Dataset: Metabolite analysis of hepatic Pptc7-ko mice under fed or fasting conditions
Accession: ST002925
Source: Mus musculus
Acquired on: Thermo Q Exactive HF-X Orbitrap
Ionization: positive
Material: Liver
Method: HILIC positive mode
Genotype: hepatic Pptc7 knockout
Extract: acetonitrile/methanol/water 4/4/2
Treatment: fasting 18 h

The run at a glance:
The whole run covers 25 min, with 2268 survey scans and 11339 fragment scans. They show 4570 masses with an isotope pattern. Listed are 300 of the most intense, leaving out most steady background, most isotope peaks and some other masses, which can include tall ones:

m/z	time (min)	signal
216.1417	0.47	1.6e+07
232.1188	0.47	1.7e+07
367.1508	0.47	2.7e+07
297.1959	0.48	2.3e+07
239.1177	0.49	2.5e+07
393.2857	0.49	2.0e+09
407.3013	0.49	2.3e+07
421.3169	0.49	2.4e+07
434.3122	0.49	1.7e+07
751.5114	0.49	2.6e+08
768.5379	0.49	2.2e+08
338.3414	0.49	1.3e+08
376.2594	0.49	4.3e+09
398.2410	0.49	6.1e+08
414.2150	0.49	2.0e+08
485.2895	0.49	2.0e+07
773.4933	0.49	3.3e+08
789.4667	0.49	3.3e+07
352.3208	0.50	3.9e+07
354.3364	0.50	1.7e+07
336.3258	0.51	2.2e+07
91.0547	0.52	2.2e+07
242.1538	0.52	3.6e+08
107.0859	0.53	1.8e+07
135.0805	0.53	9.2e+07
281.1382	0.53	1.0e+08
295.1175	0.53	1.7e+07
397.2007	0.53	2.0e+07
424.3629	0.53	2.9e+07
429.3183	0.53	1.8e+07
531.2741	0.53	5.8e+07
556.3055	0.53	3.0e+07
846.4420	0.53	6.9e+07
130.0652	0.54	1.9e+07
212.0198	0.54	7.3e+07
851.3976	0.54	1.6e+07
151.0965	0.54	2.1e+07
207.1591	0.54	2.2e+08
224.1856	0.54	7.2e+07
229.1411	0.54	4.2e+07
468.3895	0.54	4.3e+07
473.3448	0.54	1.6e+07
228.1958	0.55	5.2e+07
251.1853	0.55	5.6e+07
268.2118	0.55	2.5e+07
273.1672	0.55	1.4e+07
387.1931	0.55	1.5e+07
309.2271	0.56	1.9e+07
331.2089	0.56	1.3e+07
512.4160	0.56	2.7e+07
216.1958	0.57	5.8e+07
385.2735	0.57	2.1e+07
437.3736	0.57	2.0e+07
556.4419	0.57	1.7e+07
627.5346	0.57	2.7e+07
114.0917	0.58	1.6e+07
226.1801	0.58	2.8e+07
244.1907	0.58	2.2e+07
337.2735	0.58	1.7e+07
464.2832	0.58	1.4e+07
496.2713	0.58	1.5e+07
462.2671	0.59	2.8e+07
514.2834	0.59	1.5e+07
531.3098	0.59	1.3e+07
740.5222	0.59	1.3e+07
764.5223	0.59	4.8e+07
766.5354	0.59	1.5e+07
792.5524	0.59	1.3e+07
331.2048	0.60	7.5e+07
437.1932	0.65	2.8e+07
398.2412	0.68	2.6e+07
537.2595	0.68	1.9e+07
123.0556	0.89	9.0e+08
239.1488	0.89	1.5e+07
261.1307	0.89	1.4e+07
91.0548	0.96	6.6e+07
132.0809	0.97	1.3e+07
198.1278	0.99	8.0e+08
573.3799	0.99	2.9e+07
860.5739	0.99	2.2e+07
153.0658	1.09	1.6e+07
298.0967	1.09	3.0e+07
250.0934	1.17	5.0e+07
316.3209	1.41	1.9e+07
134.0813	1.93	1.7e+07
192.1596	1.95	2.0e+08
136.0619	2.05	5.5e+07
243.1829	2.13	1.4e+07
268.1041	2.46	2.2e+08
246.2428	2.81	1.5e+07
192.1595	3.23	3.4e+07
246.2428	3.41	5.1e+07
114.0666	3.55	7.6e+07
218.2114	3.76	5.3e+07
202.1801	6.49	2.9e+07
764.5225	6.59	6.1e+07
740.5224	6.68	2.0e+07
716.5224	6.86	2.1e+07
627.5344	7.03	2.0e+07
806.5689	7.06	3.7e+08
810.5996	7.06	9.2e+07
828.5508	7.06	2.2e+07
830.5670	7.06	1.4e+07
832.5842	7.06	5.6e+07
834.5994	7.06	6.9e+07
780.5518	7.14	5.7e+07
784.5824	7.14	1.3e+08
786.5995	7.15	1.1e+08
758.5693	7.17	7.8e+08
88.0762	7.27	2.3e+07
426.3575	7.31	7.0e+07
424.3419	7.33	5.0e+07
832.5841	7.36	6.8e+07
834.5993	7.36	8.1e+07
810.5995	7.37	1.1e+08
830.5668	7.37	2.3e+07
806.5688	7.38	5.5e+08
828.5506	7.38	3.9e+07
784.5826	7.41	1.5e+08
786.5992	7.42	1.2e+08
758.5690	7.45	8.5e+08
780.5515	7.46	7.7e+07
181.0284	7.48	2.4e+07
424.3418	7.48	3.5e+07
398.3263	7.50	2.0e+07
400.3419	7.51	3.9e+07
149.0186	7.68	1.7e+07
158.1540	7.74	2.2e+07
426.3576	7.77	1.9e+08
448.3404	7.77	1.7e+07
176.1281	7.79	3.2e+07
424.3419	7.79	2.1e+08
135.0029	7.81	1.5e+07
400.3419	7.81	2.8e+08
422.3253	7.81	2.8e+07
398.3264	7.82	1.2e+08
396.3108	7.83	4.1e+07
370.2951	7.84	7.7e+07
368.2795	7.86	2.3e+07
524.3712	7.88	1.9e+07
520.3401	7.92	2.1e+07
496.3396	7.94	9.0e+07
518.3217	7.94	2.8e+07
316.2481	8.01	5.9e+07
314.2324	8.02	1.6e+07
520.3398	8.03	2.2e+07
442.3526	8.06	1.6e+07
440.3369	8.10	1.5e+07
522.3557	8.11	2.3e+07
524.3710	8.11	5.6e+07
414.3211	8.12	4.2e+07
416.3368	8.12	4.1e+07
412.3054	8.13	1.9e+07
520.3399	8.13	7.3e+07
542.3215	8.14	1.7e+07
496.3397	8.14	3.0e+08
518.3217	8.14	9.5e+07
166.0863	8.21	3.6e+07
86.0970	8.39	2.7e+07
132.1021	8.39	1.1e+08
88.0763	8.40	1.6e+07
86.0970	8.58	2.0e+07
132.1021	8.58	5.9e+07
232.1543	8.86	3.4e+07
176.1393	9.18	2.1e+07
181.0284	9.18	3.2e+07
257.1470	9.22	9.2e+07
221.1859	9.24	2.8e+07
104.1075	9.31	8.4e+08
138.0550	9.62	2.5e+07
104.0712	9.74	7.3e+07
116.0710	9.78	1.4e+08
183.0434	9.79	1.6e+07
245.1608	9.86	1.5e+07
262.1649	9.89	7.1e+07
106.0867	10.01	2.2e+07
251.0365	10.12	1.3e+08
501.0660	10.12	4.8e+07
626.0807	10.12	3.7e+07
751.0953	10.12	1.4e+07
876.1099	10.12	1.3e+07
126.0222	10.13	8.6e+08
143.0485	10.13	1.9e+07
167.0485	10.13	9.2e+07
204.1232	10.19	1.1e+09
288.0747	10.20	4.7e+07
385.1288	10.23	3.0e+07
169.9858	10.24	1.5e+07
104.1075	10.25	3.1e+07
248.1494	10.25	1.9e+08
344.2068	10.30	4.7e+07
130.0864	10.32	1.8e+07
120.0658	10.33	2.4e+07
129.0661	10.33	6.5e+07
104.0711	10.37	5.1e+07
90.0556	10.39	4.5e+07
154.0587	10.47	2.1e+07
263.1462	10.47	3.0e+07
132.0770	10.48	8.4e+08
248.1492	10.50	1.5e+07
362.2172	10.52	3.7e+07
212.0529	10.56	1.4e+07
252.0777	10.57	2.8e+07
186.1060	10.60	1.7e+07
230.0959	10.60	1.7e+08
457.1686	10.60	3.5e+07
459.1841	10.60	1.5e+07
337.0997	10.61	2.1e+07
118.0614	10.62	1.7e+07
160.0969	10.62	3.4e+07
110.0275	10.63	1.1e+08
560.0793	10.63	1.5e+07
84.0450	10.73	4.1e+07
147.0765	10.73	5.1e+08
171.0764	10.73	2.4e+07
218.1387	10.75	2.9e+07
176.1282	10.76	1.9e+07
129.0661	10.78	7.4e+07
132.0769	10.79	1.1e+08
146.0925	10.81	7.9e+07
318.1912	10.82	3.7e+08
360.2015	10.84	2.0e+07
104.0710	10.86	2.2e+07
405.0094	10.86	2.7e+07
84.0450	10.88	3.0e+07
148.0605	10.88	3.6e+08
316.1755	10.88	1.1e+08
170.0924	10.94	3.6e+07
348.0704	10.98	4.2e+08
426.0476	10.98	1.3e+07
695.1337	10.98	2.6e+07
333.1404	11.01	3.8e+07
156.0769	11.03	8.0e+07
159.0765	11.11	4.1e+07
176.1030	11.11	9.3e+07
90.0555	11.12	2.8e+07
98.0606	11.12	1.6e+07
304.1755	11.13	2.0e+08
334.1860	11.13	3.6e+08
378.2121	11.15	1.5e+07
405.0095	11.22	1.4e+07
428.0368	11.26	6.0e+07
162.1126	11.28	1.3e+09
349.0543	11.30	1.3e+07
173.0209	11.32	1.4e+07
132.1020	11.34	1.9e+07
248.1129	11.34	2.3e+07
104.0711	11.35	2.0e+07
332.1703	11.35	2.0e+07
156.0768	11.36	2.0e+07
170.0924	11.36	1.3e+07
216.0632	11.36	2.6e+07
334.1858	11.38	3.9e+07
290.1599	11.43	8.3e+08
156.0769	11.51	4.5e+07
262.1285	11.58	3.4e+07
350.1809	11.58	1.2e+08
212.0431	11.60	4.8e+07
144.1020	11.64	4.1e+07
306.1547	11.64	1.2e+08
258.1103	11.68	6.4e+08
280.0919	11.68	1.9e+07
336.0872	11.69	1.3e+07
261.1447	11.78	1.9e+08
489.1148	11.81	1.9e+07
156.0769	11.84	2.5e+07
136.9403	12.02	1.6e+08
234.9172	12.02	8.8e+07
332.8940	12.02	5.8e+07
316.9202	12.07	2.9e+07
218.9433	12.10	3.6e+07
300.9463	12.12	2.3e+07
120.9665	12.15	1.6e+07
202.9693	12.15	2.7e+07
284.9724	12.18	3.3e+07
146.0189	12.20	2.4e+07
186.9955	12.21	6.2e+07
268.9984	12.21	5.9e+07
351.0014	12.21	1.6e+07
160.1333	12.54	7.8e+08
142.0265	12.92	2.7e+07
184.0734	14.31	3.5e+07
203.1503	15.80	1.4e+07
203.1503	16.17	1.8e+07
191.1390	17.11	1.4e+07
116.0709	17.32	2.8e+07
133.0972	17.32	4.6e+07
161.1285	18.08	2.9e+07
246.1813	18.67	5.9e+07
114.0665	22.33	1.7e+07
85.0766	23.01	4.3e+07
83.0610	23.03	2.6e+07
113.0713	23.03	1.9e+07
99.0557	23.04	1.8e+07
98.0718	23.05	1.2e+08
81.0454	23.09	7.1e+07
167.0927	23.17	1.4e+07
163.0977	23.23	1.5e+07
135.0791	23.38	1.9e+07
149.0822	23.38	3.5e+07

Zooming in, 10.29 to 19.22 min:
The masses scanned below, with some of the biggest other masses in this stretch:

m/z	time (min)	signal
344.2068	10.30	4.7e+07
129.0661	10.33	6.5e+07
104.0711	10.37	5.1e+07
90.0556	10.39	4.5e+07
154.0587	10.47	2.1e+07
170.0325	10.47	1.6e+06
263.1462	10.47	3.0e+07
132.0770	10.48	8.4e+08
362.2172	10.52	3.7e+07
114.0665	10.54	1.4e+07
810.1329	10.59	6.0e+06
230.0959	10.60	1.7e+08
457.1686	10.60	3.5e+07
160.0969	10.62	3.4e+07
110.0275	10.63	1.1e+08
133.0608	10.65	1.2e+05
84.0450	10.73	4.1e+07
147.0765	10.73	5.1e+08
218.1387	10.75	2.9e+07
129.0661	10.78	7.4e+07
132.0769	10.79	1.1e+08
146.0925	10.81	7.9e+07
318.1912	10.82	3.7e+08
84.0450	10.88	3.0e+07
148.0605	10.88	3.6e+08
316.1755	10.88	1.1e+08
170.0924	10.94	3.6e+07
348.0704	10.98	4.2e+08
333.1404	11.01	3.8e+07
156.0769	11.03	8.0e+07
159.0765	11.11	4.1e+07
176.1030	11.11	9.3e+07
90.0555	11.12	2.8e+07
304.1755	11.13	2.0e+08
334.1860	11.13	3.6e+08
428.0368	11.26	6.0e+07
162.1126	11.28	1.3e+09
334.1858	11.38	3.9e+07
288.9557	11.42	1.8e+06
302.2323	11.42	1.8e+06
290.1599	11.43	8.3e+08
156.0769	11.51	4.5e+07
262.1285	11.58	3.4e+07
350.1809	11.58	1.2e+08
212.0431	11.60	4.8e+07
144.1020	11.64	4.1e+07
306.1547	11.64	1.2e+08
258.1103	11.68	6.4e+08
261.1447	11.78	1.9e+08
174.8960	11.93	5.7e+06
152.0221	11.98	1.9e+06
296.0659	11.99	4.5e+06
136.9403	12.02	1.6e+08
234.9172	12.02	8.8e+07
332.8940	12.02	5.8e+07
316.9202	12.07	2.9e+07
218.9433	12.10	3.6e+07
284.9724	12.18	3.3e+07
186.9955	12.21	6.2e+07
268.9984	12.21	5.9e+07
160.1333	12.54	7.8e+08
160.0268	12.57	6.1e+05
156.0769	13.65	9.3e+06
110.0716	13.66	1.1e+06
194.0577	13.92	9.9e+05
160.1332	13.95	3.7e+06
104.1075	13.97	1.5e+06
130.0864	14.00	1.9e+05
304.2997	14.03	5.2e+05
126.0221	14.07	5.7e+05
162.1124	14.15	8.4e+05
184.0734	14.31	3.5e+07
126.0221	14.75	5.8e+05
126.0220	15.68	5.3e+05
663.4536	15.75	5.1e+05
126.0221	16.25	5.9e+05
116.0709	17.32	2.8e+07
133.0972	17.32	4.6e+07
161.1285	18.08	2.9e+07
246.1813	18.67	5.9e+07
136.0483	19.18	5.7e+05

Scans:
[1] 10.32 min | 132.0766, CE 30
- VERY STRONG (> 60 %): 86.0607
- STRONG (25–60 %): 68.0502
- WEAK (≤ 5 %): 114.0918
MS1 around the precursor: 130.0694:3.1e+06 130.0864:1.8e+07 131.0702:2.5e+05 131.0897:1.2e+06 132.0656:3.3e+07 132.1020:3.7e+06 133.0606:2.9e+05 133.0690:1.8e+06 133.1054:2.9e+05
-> Ion C4H10N3O2+, likely [M+H]+ of C4H9N3O2; structure open. The spectrum may be mixed.

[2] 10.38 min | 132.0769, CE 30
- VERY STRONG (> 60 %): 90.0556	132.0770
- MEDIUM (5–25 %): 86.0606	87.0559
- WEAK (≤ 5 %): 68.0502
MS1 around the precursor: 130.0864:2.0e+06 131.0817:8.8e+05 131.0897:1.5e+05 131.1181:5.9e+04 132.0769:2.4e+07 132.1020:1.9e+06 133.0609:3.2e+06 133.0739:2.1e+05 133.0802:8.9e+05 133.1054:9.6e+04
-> Likely Creatine, CN(CC(=O)O)C(=N)N (C4H9N3O2, [M+H]+). Likely class: Carboxylic acids and derivatives.
Possible structures for C4H9N3O2 [M+H]+ (probability):
- 0.87 Creatine, CN(CC(=O)O)C(=N)N
- 0.13 none of these
Fragment ions:
- 87.0559 C3H7N2O+ loss of CH3NO
- 90.0556 C3H8NO2+ loss of CH2N2
- 132.0770 C4H10N3O2+ precursor

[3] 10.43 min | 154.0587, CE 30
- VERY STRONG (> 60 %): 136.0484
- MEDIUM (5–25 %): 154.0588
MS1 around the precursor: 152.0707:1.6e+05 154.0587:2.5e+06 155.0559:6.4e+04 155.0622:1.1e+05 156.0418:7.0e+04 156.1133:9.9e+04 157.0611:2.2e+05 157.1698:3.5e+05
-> Appears at about the same time as scan 2, and the two masses fit one molecule, C4H9N3O2, as [M+H]+ there and [M+Na]+ here. Likely Creatine, CN(CC(=O)O)C(=N)N (C4H9N3O2, [M+Na]+).
Possible structures for C4H9N3O2 [M+Na]+ (probability):
- 0.75 Creatine, CN(CC(=O)O)C(=N)N
- 0.06 2-carbamimidamidopropanoic acid, CC(NC(=N)N)C(=O)O
- 0.19 none of these
Fragment ions:
- 136.0484 C4H7N3NaO+ loss of H2O
- 154.0588 C4H9N3NaO2+ precursor

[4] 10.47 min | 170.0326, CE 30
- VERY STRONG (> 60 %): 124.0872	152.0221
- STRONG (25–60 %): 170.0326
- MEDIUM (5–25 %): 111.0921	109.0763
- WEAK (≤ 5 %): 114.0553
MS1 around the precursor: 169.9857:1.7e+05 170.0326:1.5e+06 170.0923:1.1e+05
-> Elutes with scan 2, and the two masses fit one molecule, C4H9N3O2, as [M+H]+ there and [M+K]+ here. So this ion is probably C4H9KN3O2+.

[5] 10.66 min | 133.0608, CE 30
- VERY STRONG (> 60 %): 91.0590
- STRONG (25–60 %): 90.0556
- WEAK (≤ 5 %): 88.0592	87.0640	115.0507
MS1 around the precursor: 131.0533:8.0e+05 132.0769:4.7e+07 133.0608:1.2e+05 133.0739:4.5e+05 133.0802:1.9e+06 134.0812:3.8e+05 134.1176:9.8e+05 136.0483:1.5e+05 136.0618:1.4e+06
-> Composition C4H9N2O3+; not identified further. The spectrum may be mixed.

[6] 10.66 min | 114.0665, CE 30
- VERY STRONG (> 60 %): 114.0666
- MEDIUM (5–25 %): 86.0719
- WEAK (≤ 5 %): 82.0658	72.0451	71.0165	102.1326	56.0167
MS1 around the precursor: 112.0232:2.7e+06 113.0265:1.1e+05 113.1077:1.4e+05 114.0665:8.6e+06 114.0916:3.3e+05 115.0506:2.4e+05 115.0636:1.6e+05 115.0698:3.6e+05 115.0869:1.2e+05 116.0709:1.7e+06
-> Tentative composition C4H8N3O+.
Possible structures for C4H7N3O [M+H]+ (probability):
- 0.16 Creatinine, Cn1cc(O)nc1N
- 0.84 none of these
Fragment ions:
- 72.0451 C3H6NO+ loss of CH2N2
- 86.0719 C3H8N3+ loss of CO
- 114.0666 C4H8N3O+ precursor

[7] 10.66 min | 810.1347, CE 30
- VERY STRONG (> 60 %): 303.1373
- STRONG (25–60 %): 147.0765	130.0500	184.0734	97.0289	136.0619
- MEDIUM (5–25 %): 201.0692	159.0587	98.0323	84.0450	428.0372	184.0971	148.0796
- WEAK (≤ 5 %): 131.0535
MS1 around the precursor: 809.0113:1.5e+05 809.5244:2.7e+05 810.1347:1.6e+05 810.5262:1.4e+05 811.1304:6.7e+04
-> [M+H]+ of C23H38N7O17P3S; a weak lead is CC(=O)SCCNC(=O)CCNC(=O)C(O)C(C)(C)COP(=O)(O)OP(=O)(O)OCC1OC(n2cnc3c(N)ncnc32)C(OP(=O)(O)O)C1O or something close to it.
Fragment ions:
- 84.0450 C4H6NO+
- 97.0289 C5H5O2+
- 130.0500 C5H8NO3+
- 136.0619 C5H6N5+
- 147.0765 C5H11N2O3+
- 159.0587 C6H11N2OS+
- 184.0734 C5H15NO4P+

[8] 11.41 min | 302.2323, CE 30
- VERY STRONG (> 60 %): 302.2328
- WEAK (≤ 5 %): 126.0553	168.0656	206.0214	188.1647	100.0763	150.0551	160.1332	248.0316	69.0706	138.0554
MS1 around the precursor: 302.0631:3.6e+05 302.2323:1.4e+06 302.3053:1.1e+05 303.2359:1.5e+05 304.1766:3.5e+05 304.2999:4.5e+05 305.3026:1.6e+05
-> Composition C16H32NO4+; not identified further. A better scan would help confirm this.
Fragment ions:
- 69.0706 C5H9+
- 100.0763 C5H10NO+
- 126.0553 C6H8NO2+
- 138.0554 C7H8NO2+
- 160.1332 C8H18NO2+
- 188.1647 C10H22NO2+
- 302.2328 C16H32NO4+ precursor

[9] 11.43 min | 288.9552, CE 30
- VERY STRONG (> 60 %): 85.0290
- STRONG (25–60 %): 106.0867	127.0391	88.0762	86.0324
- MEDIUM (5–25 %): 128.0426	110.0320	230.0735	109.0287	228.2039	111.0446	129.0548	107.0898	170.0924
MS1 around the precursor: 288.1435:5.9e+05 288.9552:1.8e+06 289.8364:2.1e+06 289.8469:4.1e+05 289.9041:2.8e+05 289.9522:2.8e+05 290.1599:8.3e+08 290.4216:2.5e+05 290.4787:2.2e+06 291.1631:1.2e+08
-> Small ions: 88.0762 C4H10NO+, 85.0290 C4H5O2+. No formula scored well. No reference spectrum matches.

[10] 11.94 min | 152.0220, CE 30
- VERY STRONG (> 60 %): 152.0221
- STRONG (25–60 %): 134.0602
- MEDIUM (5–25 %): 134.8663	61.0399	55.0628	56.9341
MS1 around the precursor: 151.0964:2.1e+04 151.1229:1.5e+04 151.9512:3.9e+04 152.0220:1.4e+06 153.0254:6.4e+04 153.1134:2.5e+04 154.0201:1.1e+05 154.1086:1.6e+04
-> Composition C4H7KN3O+; not identified further. Another ion of the same compound would help confirm this.

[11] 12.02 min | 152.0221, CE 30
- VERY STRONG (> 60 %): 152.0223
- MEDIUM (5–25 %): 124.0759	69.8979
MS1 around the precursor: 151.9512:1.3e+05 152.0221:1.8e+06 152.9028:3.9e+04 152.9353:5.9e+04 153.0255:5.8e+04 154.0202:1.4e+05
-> Tentative composition C4H7KN3O+. Another ion of the same compound would help confirm this.

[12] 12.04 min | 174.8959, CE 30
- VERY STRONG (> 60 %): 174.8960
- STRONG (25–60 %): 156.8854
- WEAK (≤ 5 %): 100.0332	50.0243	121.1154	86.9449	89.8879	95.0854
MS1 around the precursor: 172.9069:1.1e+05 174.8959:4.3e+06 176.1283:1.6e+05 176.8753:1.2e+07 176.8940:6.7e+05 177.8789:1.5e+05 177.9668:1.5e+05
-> Neutral losses: H2O to 156.8854. No formula scored well. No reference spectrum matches.

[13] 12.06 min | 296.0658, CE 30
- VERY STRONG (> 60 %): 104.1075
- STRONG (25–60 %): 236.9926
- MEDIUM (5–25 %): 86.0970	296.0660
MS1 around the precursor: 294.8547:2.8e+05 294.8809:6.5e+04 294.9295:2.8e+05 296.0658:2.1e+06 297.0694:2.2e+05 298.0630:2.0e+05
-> Likely Glycero-3-phosphocholine, C[N+](C)(C)CCOP(=O)([O-])OCC(O)CO (C8H20NO6P, [M+K]+). Likely class: Glycerophospholipids.
Possible structures for C8H20NO6P [M+K]+ (probability):
- 0.87 Glycero-3-phosphocholine, C[N+](C)(C)CCOP(=O)([O-])OCC(O)CO
- 0.13 none of these
Fragment ions:
- 86.0970 C5H12N+
- 104.1075 C5H14NO+ choline
- 236.9926 C5H11KO6P+ (*CCOP(=O)([O-])OCC(O)CO)
- 296.0660 C8H20KNO6P+ precursor

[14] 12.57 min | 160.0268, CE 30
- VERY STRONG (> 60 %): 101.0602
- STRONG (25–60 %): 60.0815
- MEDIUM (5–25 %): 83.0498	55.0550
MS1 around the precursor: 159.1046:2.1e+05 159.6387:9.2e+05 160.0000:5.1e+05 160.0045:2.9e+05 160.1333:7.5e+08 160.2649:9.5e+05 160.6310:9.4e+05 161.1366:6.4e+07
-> Small ions: 83.0498 C5H7O+. No formula scored well. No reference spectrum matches. The spectrum may be mixed.

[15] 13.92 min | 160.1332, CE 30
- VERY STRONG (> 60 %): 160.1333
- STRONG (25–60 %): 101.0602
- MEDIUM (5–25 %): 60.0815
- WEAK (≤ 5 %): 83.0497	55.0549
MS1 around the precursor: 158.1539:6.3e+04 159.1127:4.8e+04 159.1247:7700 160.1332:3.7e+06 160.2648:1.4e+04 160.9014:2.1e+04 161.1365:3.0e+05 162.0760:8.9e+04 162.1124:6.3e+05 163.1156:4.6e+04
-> Composition C8H18NO2+; not identified further.
Fragment ions:
- 55.0549 C4H7+
- 60.0815 C3H10N+
- 83.0497 C5H7O+
- 101.0602 C5H9O2+ loss of C3H9N
- 160.1333 C8H18NO2+ precursor

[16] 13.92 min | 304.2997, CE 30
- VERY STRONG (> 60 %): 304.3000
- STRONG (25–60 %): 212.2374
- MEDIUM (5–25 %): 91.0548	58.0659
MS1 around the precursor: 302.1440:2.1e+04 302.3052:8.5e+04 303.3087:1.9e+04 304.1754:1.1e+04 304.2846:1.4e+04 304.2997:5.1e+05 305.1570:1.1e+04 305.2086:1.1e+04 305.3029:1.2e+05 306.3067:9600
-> Composition C21H38N+; not identified further. Likely class: Benzene and substituted derivatives.
Fragment ions:
- 58.0659 C3H8N+
- 91.0548 C7H7+
- 212.2374 C14H30N+ loss of C7H8
- 304.3000 C21H38N+ precursor

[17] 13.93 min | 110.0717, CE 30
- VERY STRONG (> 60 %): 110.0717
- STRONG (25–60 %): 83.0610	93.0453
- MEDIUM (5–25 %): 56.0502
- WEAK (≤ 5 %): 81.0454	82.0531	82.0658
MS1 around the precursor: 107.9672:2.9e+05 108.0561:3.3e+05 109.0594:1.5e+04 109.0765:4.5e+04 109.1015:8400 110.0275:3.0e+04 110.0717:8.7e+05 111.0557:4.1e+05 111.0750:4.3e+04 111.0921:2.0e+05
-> Composition C5H8N3+; not identified further. May be an in-source fragment.
Fragment ions:
- 56.0502 C3H6N+ loss of C2H2N2
- 81.0454 C4H5N2+ loss of CH3N
- 83.0610 C4H7N2+ loss of HCN
- 93.0453 C5H5N2+ loss of NH3
- 110.0717 C5H8N3+ precursor

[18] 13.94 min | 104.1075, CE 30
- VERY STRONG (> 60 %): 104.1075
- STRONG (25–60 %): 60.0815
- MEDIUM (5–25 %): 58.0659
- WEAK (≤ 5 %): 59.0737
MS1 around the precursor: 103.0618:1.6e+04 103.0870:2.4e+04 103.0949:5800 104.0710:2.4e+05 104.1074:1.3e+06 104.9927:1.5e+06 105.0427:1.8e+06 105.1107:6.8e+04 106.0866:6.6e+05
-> Choline, C[N+](C)(C)CCO; C5H14NO, [M]+. No standard was run. Likely class: Organonitrogen compounds.
Possible structures for C5H14NO [M]+ (probability):
- 0.93 Choline, C[N+](C)(C)CCO
- 0.07 none of these
Fragment ions:
- 58.0659 C3H8N+ dimethyliminium
- 60.0815 C3H10N+ protonated trimethylamine
- 104.1075 C5H14NO+ precursor

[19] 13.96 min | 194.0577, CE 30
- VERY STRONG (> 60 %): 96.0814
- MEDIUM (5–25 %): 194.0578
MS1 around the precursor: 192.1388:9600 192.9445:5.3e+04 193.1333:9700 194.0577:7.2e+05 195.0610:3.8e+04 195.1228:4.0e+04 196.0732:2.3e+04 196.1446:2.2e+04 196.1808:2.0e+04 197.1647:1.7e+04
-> Composition C6H13NO4P+; not identified further.
Fragment ions:
- 96.0814 C6H10N+ loss of H3PO4
- 194.0578 C6H13NO4P+ precursor

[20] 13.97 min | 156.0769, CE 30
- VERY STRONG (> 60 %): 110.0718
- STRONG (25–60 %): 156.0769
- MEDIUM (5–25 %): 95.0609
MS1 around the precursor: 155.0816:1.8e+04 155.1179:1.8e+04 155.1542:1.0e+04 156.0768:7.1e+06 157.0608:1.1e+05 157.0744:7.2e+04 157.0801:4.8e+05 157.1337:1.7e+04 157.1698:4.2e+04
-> histidine, NC(Cc1c[nH]cn1)C(=O)O; C6H9N3O2, [M+H]+. No standard was run. Likely class: Carboxylic acids and derivatives.
Possible structures for C6H9N3O2 [M+H]+ (probability):
- 0.91 histidine, NC(Cc1c[nH]cn1)C(=O)O
- 0.09 none of these
Fragment ions:
- 95.0609 C5H7N2+ loss of CH3NO2
- 110.0718 C5H8N3+ histidine immonium
- 156.0769 C6H10N3O2+ precursor

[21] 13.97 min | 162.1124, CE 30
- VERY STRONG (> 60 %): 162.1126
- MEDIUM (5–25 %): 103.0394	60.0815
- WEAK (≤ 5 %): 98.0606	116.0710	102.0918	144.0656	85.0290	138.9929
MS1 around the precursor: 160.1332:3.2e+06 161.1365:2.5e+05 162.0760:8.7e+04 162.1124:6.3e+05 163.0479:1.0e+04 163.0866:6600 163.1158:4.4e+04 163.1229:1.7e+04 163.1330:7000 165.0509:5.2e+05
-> Composition C7H16NO3+; not identified further.
Fragment ions:
- 60.0815 C3H10N+
- 85.0290 C4H5O2+
- 98.0606 C5H8NO+
- 102.0918 C5H12NO+ loss of C2H4O2
- 103.0394 C4H7O3+ loss of C3H9N
- 116.0710 C5H10NO2+ loss of C2H6O
- 162.1126 C7H16NO3+ precursor

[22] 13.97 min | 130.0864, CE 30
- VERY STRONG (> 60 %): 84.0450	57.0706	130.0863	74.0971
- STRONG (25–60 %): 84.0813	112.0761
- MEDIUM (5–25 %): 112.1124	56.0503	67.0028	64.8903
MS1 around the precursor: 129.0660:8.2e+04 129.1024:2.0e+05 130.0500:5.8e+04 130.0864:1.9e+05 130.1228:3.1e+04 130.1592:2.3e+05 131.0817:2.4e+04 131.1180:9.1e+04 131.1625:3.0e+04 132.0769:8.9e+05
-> Ion C6H12NO2+, likely [M+H]+ of C6H11NO2; structure open.
Possible structures for C6H11NO2 [M+H]+ (probability):
- 0.20 Pipecolic acid, O=C(O)C1CCCCN1
- 0.04 cycloleucine, NC1(C(=O)O)CCCC1
- 0.04 2-imino-3-methylpentanoic acid, CCC(C)C(=N)C(=O)O
- 0.03 N-(2-methylpropyl)-2-oxoacetamide, CC(C)CNC(=O)C=O
- 0.69 none of these
Fragment ions:
- 56.0503 C3H6N+ loss of C3H6O2
- 57.0706 C4H9+ loss of C2H3NO2
- 74.0971 C4H12N+ loss of C2O2
- 84.0450 C4H6NO+ loss of C2H6O
- 84.0813 C5H10N+ loss of CH2O2
- 112.0761 C6H10NO+ loss of H2O
- 130.0863 C6H12NO2+ precursor

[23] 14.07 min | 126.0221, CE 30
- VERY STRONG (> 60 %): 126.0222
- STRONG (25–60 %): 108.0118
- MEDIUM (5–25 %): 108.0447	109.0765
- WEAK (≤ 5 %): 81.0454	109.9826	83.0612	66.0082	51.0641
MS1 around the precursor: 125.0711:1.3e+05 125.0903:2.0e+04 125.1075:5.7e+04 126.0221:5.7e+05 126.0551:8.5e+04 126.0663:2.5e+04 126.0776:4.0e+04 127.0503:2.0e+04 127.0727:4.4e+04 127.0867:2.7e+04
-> Likely Taurine, NCCS(=O)(=O)O or a close isomer (C2H7NO3S, [M+H]+).
Possible structures for C2H7NO3S [M+H]+ (probability):
- 0.46 Taurine, NCCS(=O)(=O)O
- 0.54 none of these
Fragment ions:
- 108.0118 C2H6NO2S+ loss of H2O
- 126.0222 C2H8NO3S+ precursor

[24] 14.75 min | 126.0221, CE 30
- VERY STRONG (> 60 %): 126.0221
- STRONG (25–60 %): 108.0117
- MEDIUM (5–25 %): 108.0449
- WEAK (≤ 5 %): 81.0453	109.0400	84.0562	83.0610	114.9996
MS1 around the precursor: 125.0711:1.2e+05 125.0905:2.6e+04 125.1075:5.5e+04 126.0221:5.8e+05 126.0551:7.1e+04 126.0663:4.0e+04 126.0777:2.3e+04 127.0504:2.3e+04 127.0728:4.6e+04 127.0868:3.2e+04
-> Likely Taurine, NCCS(=O)(=O)O or a close isomer (C2H7NO3S, [M+H]+). Likely class: Organic sulfonic acids and derivatives.
Possible structures for C2H7NO3S [M+H]+ (probability):
- 0.46 Taurine, NCCS(=O)(=O)O
- 0.54 none of these
Fragment ions:
- 108.0117 C2H6NO2S+ loss of H2O
- 126.0221 C2H8NO3S+ precursor

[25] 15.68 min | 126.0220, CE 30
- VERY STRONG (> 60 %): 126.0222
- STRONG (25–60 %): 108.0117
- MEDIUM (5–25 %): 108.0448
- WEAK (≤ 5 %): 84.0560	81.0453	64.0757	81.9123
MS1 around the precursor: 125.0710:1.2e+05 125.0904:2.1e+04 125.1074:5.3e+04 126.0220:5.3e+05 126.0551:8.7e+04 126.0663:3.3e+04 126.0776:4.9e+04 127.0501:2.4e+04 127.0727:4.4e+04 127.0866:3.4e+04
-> Likely Taurine, NCCS(=O)(=O)O or a close isomer (C2H7NO3S, [M+H]+). Likely class: Organic sulfonic acids and derivatives.
Possible structures for C2H7NO3S [M+H]+ (probability):
- 0.46 Taurine, NCCS(=O)(=O)O
- 0.54 none of these
Fragment ions:
- 108.0117 C2H6NO2S+ loss of H2O
- 126.0222 C2H8NO3S+ precursor

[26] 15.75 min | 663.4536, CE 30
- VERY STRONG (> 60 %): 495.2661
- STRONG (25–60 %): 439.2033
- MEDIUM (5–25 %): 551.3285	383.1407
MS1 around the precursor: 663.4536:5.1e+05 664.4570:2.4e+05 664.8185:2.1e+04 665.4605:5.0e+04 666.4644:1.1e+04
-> Likely Tris(2,4-di-tert-butylphenyl)phosphate, CC(C)(C)c1ccc(OP(=O)(Oc2ccc(C(C)(C)C)cc2C(C)(C)C)Oc2ccc(C(C)(C)C)cc2C(C)(C)C)c(C(C)(C)C)c1 or a close isomer (C42H63O4P, [M+H]+). Likely class: Organic phosphoric acids and derivatives.
Possible structures for C42H63O4P [M+H]+ (probability):
- 0.43 Tris(2,4-di-tert-butylphenyl)phosphate, CC(C)(C)c1ccc(OP(=O)(Oc2ccc(C(C)(C)C)cc2C(C)(C)C)Oc2ccc(C(C)(C)C)cc2C(C)(C)C)c(C(C)(C)C)c1
- 0.03 tris(3,5-ditert-butylphenyl) phosphate, CC(C)(C)c1cc(OP(=O)(Oc2cc(C(C)(C)C)cc(C(C)(C)C)c2)Oc2cc(C(C)(C)C)cc(C(C)(C)C)c2)cc(C(C)(C)C)c1
- 0.54 none of these
Fragment ions:
- 383.1407 C22H24O4P+
- 439.2033 C26H32O4P+
- 495.2661 C30H40O4P+
- 551.3285 C34H48O4P+

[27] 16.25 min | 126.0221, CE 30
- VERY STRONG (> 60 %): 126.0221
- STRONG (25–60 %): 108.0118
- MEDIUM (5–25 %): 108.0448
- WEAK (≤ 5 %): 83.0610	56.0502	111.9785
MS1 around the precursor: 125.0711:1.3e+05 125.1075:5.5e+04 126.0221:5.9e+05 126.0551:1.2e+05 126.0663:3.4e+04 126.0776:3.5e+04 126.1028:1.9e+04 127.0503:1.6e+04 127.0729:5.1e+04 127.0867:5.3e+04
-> Likely Taurine, NCCS(=O)(=O)O or a close isomer (C2H7NO3S, [M+H]+). Likely class: Organic sulfonic acids and derivatives.
Possible structures for C2H7NO3S [M+H]+ (probability):
- 0.46 Taurine, NCCS(=O)(=O)O
- 0.54 none of these
Fragment ions:
- 108.0118 C2H6NO2S+ loss of H2O
- 126.0221 C2H8NO3S+ precursor

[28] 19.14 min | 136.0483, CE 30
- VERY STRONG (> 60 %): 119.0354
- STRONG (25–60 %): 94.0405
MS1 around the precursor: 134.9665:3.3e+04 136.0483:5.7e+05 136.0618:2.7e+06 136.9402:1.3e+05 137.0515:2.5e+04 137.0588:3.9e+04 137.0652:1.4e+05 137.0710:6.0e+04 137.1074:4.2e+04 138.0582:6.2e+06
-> Composition C4H7N3NaO+; not identified further. Another ion of the same compound would help confirm this. The spectrum may be mixed.

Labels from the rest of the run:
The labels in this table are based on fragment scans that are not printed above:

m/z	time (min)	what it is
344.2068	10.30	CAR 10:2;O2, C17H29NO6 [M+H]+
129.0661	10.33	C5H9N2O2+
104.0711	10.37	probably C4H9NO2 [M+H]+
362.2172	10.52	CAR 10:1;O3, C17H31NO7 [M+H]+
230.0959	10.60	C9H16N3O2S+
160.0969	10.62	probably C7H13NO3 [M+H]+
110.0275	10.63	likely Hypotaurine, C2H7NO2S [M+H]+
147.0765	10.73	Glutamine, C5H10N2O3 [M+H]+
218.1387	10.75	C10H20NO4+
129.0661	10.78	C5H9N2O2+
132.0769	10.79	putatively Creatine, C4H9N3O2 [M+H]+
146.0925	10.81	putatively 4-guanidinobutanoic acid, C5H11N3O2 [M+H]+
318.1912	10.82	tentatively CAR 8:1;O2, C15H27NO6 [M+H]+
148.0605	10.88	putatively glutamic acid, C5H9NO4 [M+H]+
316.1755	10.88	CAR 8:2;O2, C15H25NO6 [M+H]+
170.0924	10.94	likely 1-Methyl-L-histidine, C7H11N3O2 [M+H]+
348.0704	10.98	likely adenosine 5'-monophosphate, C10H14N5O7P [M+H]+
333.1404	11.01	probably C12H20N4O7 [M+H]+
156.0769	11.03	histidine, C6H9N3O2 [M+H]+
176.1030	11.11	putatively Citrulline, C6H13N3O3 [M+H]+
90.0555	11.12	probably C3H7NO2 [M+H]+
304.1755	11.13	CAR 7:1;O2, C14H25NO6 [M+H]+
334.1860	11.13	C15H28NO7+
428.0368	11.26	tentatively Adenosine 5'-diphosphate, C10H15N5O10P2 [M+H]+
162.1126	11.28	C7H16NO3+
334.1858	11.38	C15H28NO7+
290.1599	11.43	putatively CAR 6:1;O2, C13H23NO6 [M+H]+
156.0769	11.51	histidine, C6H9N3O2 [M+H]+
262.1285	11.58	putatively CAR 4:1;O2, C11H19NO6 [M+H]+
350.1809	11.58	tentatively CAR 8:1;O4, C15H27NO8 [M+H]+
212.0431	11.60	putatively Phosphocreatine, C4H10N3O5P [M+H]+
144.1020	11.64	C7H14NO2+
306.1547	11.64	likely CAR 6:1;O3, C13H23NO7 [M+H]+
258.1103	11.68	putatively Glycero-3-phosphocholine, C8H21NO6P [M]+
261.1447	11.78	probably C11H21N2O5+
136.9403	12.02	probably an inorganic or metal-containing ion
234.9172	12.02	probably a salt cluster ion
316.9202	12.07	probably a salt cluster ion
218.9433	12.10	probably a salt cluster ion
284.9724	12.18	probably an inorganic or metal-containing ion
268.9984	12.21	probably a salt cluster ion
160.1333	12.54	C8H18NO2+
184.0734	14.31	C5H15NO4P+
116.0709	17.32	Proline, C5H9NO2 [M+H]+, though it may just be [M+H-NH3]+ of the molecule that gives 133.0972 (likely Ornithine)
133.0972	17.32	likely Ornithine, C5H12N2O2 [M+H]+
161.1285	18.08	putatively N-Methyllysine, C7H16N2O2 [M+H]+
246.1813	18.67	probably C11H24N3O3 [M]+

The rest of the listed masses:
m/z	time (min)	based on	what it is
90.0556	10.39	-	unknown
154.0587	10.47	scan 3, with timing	probably [M+Na]+ of the molecule that gives 132.0770 (likely Creatine)
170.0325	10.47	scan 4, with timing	probably [M+K]+ of the molecule that gives 132.0770 (likely Creatine)
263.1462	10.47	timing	probably [2M+H]+ of the molecule that gives 132.0770 (likely Creatine)
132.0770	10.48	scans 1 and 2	likely Creatine, C4H9N3O2 [M+H]+
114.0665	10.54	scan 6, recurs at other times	tentatively C4H8N3O+ (perhaps background, or a peak's tail)
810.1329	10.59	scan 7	tentatively CC(=O)SCCNC(=O)CCNC(=O)C(O)C(C)(C)COP(=O)(O)OP(=O)(O)OCC1OC(n2cnc3c(N)ncnc32)C(OP(=O)(O)O)C1O or an isomer, C23H38N7O17P3S [M+H]+
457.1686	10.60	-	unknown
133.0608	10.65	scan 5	probably C4H9N2O3+ (the spectrum may be mixed)
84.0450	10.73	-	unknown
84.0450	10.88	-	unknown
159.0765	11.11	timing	probably [M+H-NH3]+ of the molecule that gives 176.1030 (putatively Citrulline)
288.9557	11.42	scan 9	unknown
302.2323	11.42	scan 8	probably C16H32NO4+
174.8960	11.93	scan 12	unknown
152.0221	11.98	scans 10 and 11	probably C4H7KN3O+
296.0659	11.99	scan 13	likely Glycero-3-phosphocholine, C8H20NO6P [M+K]+
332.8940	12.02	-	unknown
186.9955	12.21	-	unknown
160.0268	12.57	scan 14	unknown
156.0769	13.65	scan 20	histidine, C6H9N3O2 [M+H]+
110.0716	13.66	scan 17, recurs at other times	C5H8N3+ (perhaps background, or a peak's tail)
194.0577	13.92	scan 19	C6H13NO4P+
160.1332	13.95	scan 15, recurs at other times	C8H18NO2+ (perhaps background, or a peak's tail)
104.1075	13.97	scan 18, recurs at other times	Choline, C5H14NO [M]+ (perhaps background, or a peak's tail)
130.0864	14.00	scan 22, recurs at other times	probably C6H11NO2 [M+H]+ (perhaps background, or a peak's tail)
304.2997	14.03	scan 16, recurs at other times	C21H38N+ (perhaps background, or a peak's tail)
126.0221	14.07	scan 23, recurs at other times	likely Taurine or an isomer, C2H7NO3S [M+H]+ (perhaps background, or a peak's tail)
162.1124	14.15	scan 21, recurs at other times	C7H16NO3+ (perhaps background, or a peak's tail)
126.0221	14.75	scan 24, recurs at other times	likely Taurine or an isomer, C2H7NO3S [M+H]+ (perhaps background, or a peak's tail)
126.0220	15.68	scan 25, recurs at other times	likely Taurine or an isomer, C2H7NO3S [M+H]+ (perhaps background, or a peak's tail)
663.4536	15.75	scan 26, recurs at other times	likely Tris(2,4-di-tert-butylphenyl)phosphate or an isomer, C42H63O4P [M+H]+, usually a lab contaminant (perhaps background, or a peak's tail)
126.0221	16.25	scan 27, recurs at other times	likely Taurine or an isomer, C2H7NO3S [M+H]+ (perhaps background, or a peak's tail)
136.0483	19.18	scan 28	probably C4H7N3NaO+ (the spectrum may be mixed)

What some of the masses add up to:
- At 10.48 min, 4 masses probably come from one molecule, likely Creatine (C4H9N3O2): 132.0770 [M+H]+, 154.0587 [M+Na]+, 170.0325 [M+K]+ and 263.1462 [2M+H]+.
- At 11.11 min, 2 masses probably come from one molecule, putatively Citrulline (C6H13N3O3): 176.1030 [M+H]+ and 159.0765 [M+H-NH3]+.